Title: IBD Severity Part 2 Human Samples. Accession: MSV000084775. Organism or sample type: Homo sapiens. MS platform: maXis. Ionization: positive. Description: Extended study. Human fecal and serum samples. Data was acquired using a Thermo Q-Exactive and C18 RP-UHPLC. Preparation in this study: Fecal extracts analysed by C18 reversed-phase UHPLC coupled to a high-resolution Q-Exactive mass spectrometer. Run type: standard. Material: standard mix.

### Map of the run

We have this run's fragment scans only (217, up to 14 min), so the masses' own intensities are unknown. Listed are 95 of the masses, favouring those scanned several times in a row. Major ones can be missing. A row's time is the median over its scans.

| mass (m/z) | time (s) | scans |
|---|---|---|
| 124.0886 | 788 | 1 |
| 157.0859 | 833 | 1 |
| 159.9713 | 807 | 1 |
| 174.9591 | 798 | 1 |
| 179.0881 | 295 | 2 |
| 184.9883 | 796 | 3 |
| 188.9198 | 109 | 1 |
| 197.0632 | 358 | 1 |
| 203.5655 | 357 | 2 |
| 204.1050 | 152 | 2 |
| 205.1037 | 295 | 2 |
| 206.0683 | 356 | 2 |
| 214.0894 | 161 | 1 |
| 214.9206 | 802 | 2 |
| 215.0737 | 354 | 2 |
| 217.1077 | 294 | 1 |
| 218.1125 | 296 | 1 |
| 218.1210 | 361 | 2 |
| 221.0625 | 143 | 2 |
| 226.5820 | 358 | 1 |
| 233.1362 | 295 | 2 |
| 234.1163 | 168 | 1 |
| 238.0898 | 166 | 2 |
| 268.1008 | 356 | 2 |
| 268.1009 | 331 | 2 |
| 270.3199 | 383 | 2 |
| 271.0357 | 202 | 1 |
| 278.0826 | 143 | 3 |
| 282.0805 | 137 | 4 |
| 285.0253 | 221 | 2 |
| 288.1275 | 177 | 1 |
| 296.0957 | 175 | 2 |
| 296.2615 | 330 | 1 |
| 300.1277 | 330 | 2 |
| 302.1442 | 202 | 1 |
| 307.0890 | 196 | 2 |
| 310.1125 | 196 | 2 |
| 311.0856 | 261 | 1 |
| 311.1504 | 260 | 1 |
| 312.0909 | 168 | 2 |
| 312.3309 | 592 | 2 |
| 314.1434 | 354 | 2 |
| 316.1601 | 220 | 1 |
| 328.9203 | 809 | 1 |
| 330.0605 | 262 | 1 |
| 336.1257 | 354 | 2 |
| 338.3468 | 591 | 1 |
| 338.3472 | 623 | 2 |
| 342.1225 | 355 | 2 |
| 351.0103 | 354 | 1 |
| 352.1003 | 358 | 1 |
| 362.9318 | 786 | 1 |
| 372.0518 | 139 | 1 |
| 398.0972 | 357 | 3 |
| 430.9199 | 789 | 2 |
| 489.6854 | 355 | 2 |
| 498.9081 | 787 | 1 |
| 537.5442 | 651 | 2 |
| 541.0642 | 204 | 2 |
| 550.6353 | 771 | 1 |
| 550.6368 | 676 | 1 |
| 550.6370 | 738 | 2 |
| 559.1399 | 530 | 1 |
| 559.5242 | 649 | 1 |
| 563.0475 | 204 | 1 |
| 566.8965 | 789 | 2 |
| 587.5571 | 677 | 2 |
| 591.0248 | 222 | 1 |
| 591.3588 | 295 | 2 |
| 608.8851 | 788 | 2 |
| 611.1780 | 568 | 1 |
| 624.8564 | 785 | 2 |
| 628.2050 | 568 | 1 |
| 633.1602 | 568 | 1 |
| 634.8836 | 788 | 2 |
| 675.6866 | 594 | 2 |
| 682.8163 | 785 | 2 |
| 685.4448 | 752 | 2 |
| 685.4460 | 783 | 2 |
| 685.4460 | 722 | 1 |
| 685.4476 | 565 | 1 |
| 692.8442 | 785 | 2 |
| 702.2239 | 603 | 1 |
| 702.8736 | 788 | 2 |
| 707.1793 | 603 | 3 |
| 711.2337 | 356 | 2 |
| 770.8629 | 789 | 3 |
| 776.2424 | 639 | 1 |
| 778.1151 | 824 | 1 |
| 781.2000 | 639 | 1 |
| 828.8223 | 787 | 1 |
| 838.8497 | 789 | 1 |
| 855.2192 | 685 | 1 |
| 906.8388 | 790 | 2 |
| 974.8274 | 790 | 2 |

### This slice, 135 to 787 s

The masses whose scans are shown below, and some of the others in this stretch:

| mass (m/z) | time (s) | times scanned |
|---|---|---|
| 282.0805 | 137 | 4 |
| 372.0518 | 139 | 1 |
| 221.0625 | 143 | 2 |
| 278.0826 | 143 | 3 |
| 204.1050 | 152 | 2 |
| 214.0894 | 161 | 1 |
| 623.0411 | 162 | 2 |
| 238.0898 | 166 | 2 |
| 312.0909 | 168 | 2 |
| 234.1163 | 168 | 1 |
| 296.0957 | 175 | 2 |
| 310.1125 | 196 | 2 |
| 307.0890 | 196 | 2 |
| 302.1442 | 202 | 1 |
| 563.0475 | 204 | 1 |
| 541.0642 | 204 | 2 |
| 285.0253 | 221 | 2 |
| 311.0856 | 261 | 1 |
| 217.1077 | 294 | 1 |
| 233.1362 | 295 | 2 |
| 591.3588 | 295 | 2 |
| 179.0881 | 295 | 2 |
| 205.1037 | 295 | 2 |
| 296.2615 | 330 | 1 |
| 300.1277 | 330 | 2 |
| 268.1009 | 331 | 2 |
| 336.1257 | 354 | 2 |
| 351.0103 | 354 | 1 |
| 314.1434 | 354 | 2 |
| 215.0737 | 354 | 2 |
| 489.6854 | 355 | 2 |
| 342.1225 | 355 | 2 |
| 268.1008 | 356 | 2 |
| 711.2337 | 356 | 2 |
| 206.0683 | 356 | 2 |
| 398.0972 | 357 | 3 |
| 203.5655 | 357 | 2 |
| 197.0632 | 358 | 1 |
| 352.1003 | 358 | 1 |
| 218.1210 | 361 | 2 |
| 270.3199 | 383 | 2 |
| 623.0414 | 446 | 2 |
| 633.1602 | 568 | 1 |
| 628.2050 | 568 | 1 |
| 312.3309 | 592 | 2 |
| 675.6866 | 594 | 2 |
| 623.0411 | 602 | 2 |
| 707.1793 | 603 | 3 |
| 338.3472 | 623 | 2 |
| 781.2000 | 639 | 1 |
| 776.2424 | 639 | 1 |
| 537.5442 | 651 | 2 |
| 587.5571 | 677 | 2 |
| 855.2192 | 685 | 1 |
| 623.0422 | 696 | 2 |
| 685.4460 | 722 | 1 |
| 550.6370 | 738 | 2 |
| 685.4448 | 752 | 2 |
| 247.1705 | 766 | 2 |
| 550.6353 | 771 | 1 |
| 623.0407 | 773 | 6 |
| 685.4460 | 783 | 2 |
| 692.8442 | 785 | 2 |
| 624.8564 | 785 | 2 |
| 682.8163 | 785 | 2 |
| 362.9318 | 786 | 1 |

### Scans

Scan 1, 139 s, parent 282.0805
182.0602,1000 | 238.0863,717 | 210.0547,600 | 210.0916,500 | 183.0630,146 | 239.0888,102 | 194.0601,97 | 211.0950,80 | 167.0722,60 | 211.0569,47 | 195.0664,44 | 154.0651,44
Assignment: Losses from the precursor: CO2 to 238.0863. Fragment formulas: 238.0863 C15H12NO2+, 210.0916 C14H12NO+, 210.0547 C13H8NO2+, 182.0602 C12H8NO+. Best ion formula, uncertain: C16H12NO4+.

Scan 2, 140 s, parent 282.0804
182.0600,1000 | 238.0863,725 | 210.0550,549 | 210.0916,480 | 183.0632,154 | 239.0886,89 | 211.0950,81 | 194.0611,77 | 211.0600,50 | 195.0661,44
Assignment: Losses from the precursor: CO2 to 238.0863. Fragment formulas: 238.0863 C15H12NO2+, 210.0916 C14H12NO+, 210.0550 C13H8NO2+, 194.0611 C13H8NO+, 182.0600 C12H8NO+. Best ion formula, uncertain: C16H12NO4+.

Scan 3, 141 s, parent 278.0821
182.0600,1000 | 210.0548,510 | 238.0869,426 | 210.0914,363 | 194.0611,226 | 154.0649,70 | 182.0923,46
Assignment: Reads as metal adduct ion.

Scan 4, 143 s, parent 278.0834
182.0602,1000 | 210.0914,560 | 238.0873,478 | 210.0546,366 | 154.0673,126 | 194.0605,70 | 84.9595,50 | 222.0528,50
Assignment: Reads as metal adduct ion.

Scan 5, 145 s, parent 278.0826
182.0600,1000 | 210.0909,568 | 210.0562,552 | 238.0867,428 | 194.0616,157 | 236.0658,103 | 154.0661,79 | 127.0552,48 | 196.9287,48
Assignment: Reads as metal adduct ion.

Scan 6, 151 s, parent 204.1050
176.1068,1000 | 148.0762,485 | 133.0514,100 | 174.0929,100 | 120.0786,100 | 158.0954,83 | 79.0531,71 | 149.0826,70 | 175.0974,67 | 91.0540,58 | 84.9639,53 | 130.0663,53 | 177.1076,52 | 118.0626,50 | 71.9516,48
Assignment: Losses from the precursor: CO to 176.1068, CH2O to 174.0929. Fragment formulas: 176.1068 C11H14NO+, 148.0762 C9H10NO+, 120.0786 C8H10N+. Best ion formula, uncertain: C12H14NO2+.
Possible structures for C12H13NO2 [M+H]+ (probability):
1-ethyl-5-hydroxy-2-methylindole-3-carbaldehyde, CCn1c(C)c(C=O)c2cc(O)ccc21, p=30%
other, p=70%

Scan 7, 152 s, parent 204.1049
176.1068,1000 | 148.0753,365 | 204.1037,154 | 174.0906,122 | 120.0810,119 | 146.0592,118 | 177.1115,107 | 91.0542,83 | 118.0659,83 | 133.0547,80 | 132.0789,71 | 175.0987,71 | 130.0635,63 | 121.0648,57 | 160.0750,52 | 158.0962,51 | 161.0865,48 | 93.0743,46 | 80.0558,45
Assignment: Losses from the precursor: CO to 176.1068, CH2O to 174.0906. Assigned product ions: 176.1068 C11H14NO+, 174.0906 C11H12NO+, 148.0753 C9H10NO+. Best ion formula, uncertain: C12H14NO2+.
Possible structures for C12H13NO2 [M+H]+ (probability):
1-ethyl-5-hydroxy-2-methylindole-3-carbaldehyde, CCn1c(C)c(C=O)c2cc(O)ccc21, p=30%
other, p=70%

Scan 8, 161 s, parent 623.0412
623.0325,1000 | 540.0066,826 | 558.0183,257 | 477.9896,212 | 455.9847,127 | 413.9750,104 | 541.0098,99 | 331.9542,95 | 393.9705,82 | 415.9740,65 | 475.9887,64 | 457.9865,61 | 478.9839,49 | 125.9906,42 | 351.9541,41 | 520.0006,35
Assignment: Reads as inorganic or metal-containing ion.

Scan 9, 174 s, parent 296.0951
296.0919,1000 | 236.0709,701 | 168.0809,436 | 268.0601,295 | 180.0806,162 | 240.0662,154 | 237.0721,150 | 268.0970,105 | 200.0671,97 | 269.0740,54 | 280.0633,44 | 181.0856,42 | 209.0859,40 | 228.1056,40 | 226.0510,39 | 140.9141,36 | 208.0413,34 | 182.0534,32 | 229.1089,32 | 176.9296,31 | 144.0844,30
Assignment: Losses from the precursor: CO to 268.0970, C2H4 to 268.0601, C2H4O2 to 236.0709. Peaks explained: 268.0601 C15H10NO4+, 236.0709 C15H10NO2+, 180.0806 C13H10N+, 168.0809 C12H10N+. Best ion formula, uncertain: C17H14NO4+.

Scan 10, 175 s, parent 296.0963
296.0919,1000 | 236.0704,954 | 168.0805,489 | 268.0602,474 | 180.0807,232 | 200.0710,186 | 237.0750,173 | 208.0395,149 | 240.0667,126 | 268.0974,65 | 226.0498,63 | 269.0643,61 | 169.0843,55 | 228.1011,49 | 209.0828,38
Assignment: Probably not a sample metabolite as such: calcium adduct ion, CaC9H22NO7+.

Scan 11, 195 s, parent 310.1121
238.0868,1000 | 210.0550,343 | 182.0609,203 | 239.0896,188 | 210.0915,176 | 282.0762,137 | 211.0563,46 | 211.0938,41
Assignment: Losses from the precursor: C2H4 to 282.0762. Fragment formulas: 238.0868 C15H12NO2+, 210.0915 C14H12NO+, 210.0550 C13H8NO2+, 182.0609 C12H8NO+. Best ion formula, uncertain: C18H16NO4+.

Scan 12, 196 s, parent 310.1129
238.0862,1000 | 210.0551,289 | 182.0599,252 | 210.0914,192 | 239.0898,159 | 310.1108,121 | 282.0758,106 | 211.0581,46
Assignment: Losses from the precursor: C2H4 to 282.0758. Peaks explained: 238.0862 C15H12NO2+, 210.0914 C14H12NO+, 210.0551 C13H8NO2+, 182.0599 C12H8NO+. Best ion formula, uncertain: C18H16NO4+.

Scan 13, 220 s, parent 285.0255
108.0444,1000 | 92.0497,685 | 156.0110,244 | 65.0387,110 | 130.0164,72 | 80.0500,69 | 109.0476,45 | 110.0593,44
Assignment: Peaks explained: 156.0110 C6H6NO2S+, 108.0444 C6H6NO+, 92.0497 C6H6N+, 65.0387 C5H5+. Likely Sulfachloropyridazine, Nc1ccc(S(=O)(=O)Nc2ccc(Cl)nn2)cc1 (C10H9ClN4O2S, [M+H]+). Likely class: Benzene and substituted derivatives.
Possible structures for C10H9ClN4O2S [M+H]+ (probability):
Sulfachloropyridazine, Nc1ccc(S(=O)(=O)Nc2ccc(Cl)nn2)cc1, p=82%
Sulfaclozine, Nc1ccc(S(=O)(=O)Nc2cncc(Cl)n2)cc1, p=6%
other, p=12%

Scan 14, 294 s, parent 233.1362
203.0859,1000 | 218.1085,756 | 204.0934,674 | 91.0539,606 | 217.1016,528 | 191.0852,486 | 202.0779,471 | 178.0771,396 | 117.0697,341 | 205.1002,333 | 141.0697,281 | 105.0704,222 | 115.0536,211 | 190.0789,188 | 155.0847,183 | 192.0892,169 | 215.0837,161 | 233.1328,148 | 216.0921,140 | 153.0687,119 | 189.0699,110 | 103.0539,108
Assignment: Losses from the precursor: C3H6 to 191.0852. Assigned ions: 217.1016 C17H13+, 203.0859 C16H11+, 91.0539 C7H7+. Best ion formula, uncertain: C18H17+.

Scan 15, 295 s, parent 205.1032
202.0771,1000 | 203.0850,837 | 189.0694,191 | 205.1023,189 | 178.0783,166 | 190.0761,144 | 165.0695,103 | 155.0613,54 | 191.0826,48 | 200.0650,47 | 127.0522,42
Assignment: Assigned ions: 189.0694 C15H9+, 165.0695 C13H9+. Best ion formula, uncertain: C16H13+.

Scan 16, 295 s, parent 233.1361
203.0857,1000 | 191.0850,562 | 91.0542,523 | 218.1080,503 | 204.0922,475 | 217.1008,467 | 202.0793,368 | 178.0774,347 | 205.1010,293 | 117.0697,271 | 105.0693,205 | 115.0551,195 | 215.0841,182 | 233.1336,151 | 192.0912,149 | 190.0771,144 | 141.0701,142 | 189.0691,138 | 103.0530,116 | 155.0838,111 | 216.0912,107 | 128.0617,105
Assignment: Losses from the precursor: C2H4 to 205.1010, C3H6 to 191.0850. Fragments: 203.0857 C16H11+, 191.0850 C15H11+. Best ion formula, uncertain: C18H17+.

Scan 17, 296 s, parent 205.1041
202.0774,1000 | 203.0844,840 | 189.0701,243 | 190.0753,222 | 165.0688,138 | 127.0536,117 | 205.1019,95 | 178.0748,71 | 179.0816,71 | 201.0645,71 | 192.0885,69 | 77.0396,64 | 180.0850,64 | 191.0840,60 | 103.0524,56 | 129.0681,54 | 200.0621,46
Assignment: Fragments: 189.0701 C15H9+, 165.0688 C13H9+, 127.0536 C10H7+, 77.0396 C6H5+. Best ion formula, uncertain: C16H13+.

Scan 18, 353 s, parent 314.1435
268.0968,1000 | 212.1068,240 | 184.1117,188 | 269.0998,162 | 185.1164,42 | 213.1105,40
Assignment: Probably not a sample metabolite as such: calcium adduct ion, CaC17H24NO2+.

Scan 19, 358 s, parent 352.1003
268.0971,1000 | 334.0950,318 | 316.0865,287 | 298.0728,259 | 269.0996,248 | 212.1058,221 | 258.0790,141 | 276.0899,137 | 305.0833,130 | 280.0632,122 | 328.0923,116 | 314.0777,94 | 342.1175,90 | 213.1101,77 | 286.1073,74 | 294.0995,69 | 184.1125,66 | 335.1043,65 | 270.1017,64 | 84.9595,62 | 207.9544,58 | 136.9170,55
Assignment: Fragment formulas: 314.0777 C15H17KNO4+, 286.1073 C16H16NO4+, 268.0971 C16H14NO3+, 212.1058 C14H14NO+. Likely Coumarin 314, CCOC(=O)c1cc2cc3c4c(c2oc1=O)CCCN4CCC3 (C18H19NO4, [M+K]+).
Possible structures for C18H19NO4 [M+K]+ (probability):
Coumarin 314, CCOC(=O)c1cc2cc3c4c(c2oc1=O)CCCN4CCC3, p=83%
other, p=17%

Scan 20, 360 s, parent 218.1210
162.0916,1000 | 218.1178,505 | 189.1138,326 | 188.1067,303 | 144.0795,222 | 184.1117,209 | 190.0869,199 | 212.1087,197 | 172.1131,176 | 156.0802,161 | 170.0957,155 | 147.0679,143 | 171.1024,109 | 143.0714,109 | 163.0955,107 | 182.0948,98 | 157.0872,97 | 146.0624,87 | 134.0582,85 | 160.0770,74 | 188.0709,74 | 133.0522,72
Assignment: Losses from the precursor: C2H4 to 190.0869, CH2O to 188.1067, CH2O2 to 172.1131. C13H16NO2+; most likely C13H15NO2 as [M+H]+. No structure assigned. A better scan would help confirm this.
Possible structures for C13H15NO2 [M+H]+ (probability):
O=Cc1cc2c3c(c1O)CCCN3CCC2, p=39%
O=CC1CCN2CCCc3c(O)ccc1c32, p=4%
other, p=57%

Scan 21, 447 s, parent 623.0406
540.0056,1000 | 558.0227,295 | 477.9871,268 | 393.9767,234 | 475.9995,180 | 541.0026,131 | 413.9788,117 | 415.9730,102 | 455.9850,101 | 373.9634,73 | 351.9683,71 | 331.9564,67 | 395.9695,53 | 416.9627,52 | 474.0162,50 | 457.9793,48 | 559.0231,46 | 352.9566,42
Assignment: Reads as inorganic or metal-containing ion. A better scan would help confirm this.

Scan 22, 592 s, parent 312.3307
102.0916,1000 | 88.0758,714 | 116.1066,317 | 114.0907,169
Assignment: Assigned product ions: 116.1066 C6H14NO+, 114.0907 C6H12NO+, 102.0916 C5H12NO+, 88.0758 C4H10NO+. C20H42NO+; most likely C20H41NO as [M+H]+. No structure assigned.
Possible structures for C20H41NO [M+H]+ (probability):
4-hexadecylmorpholine, CCCCCCCCCCCCCCCCN1CCOCC1, p=8%
Icosanamide, CCCCCCCCCCCCCCCCCCCC(N)=O, p=4%
other, p=88%

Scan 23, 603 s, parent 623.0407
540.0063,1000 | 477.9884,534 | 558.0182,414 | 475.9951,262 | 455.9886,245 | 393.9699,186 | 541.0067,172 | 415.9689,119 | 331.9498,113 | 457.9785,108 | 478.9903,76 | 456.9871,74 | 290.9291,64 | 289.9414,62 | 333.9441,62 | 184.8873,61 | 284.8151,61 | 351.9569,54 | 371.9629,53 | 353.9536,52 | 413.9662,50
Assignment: Reads as inorganic or metal-containing ion. A better scan would help confirm this.

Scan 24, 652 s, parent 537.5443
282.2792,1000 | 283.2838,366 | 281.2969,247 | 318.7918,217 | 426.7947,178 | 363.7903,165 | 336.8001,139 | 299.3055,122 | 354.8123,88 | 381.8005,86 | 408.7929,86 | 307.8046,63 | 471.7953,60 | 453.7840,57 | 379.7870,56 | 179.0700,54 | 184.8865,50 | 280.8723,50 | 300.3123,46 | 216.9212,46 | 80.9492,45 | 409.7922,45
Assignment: Assigned ions: 282.2792 C18H36NO+, 281.2969 C18H37N2+. [M+H]+ of C34H68N2O2; a weak lead is N-[2-(hexadecanoylamino)ethyl]hexadecanamide, CCCCCCCCCCCCCCCC(=O)NCCNC(=O)CCCCCCCCCCCCCCC or something close to it.

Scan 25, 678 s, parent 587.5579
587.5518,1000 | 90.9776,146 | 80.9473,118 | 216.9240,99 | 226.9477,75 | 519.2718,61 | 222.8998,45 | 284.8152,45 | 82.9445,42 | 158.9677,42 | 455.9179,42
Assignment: Reads as inorganic or metal-containing ion. A better scan would help confirm this.

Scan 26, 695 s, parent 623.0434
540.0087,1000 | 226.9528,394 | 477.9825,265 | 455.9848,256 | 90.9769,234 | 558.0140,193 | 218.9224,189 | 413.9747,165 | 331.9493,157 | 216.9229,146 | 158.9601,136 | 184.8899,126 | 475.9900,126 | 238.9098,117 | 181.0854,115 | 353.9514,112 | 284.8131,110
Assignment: Reads as inorganic or metal-containing ion. A better scan would help confirm this.

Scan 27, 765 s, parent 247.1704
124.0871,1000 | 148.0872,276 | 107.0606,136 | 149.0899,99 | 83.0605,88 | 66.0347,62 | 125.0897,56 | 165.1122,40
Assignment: Fragments: 165.1122 C8H13N4+, 148.0872 C8H10N3+, 124.0871 C6H10N3+, 107.0606 C6H7N2+, 83.0605 C4H7N2+, 66.0347 C4H4N+. Best ion formula, uncertain: C12H19N6+.

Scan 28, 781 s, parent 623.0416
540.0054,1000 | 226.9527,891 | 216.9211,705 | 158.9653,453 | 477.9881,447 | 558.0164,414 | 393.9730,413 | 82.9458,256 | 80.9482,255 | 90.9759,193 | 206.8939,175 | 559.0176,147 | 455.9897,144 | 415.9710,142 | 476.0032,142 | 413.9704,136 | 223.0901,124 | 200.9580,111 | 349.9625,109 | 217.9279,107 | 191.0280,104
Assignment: Reads as inorganic or metal-containing ion. A better scan would help confirm this.

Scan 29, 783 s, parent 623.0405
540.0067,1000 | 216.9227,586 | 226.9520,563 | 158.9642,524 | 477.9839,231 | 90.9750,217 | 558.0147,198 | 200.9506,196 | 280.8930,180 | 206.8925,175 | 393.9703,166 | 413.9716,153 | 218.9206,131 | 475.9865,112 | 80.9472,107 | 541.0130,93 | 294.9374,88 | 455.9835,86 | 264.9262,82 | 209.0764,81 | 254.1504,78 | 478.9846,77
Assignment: Reads as inorganic or metal-containing ion. A better scan would help confirm this.

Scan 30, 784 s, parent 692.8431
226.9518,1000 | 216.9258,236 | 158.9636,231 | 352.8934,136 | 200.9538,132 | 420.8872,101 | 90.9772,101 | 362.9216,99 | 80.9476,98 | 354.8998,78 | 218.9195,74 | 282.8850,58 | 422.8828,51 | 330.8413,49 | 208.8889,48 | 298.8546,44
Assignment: Reads as inorganic or metal-containing ion.

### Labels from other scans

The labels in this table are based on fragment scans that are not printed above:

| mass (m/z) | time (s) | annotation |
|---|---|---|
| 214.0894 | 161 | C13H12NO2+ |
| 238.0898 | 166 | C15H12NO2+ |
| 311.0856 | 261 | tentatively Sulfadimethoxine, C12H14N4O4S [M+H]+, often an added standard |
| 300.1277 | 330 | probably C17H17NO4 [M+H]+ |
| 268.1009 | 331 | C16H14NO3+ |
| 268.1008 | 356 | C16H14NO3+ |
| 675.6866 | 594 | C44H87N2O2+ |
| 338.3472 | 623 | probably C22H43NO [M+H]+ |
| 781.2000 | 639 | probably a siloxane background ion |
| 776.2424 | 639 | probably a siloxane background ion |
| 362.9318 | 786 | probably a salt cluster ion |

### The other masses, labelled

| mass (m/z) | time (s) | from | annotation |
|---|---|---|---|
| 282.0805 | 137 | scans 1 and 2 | tentatively C16H12NO4+ |
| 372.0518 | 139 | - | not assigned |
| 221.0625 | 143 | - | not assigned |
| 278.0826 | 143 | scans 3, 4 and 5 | probably a metal adduct ion |
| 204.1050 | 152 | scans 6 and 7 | tentatively C12H14NO2+ |
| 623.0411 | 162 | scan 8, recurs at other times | probably an inorganic or metal-containing ion (perhaps background, or a peak's tail) |
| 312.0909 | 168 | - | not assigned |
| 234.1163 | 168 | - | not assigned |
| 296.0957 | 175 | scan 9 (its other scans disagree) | tentatively C17H14NO4+ |
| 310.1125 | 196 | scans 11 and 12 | tentatively C18H16NO4+ |
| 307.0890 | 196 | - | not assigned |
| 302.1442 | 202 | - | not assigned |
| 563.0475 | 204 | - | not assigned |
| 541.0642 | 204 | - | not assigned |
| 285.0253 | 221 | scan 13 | likely Sulfachloropyridazine, C10H9ClN4O2S [M+H]+, often an added standard |
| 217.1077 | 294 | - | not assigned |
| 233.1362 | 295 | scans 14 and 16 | tentatively C18H17+ |
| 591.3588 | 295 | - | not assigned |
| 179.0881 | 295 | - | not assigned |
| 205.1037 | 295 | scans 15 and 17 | tentatively C16H13+ |
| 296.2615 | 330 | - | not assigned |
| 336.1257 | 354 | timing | probably [M+Na]+ of the molecule that gives 352.1003 (likely Coumarin 314), usually a lab contaminant |
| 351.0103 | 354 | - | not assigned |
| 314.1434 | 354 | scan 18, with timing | probably [M+H]+ of the molecule that gives 352.1003 (likely Coumarin 314), usually a lab contaminant |
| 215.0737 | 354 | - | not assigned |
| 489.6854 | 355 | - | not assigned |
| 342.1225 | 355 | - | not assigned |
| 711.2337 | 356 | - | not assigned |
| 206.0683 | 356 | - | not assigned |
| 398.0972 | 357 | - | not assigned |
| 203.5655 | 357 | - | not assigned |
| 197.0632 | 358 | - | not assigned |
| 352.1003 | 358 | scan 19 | likely Coumarin 314, C18H19NO4 [M+K]+, usually a lab contaminant |
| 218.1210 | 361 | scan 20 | probably C13H15NO2 [M+H]+ |
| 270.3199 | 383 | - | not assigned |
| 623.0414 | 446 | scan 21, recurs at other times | probably an inorganic or metal-containing ion (perhaps background, or a peak's tail) |
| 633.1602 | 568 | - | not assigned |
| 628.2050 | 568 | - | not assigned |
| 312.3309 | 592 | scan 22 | probably C20H41NO [M+H]+ |
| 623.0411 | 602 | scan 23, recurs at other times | probably an inorganic or metal-containing ion (perhaps background, or a peak's tail) |
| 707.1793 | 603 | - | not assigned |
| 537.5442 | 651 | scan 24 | tentatively N-[2-(hexadecanoylamino)ethyl]hexadecanamide or an isomer, C34H68N2O2 [M+H]+, usually a lab contaminant |
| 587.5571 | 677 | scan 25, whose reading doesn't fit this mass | not assigned |
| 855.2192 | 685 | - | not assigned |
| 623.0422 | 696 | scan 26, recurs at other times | probably an inorganic or metal-containing ion (perhaps background, or a peak's tail) |
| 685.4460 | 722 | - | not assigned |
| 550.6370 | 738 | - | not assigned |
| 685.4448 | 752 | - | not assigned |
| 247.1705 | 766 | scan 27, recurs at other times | tentatively C12H19N6+ (perhaps background, or a peak's tail) |
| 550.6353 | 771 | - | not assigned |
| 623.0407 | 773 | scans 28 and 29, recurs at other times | probably an inorganic or metal-containing ion (perhaps background, or a peak's tail) |
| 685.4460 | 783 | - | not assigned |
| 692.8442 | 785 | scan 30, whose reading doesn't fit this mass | not assigned |
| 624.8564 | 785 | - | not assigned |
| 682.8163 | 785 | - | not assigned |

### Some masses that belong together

- At 358 s, 3 masses probably come from one molecule, likely Coumarin 314 (C18H19NO4), usually a lab contaminant: 352.1003 [M+K]+, 314.1434 [M+H]+ and 336.1257 [M+Na]+.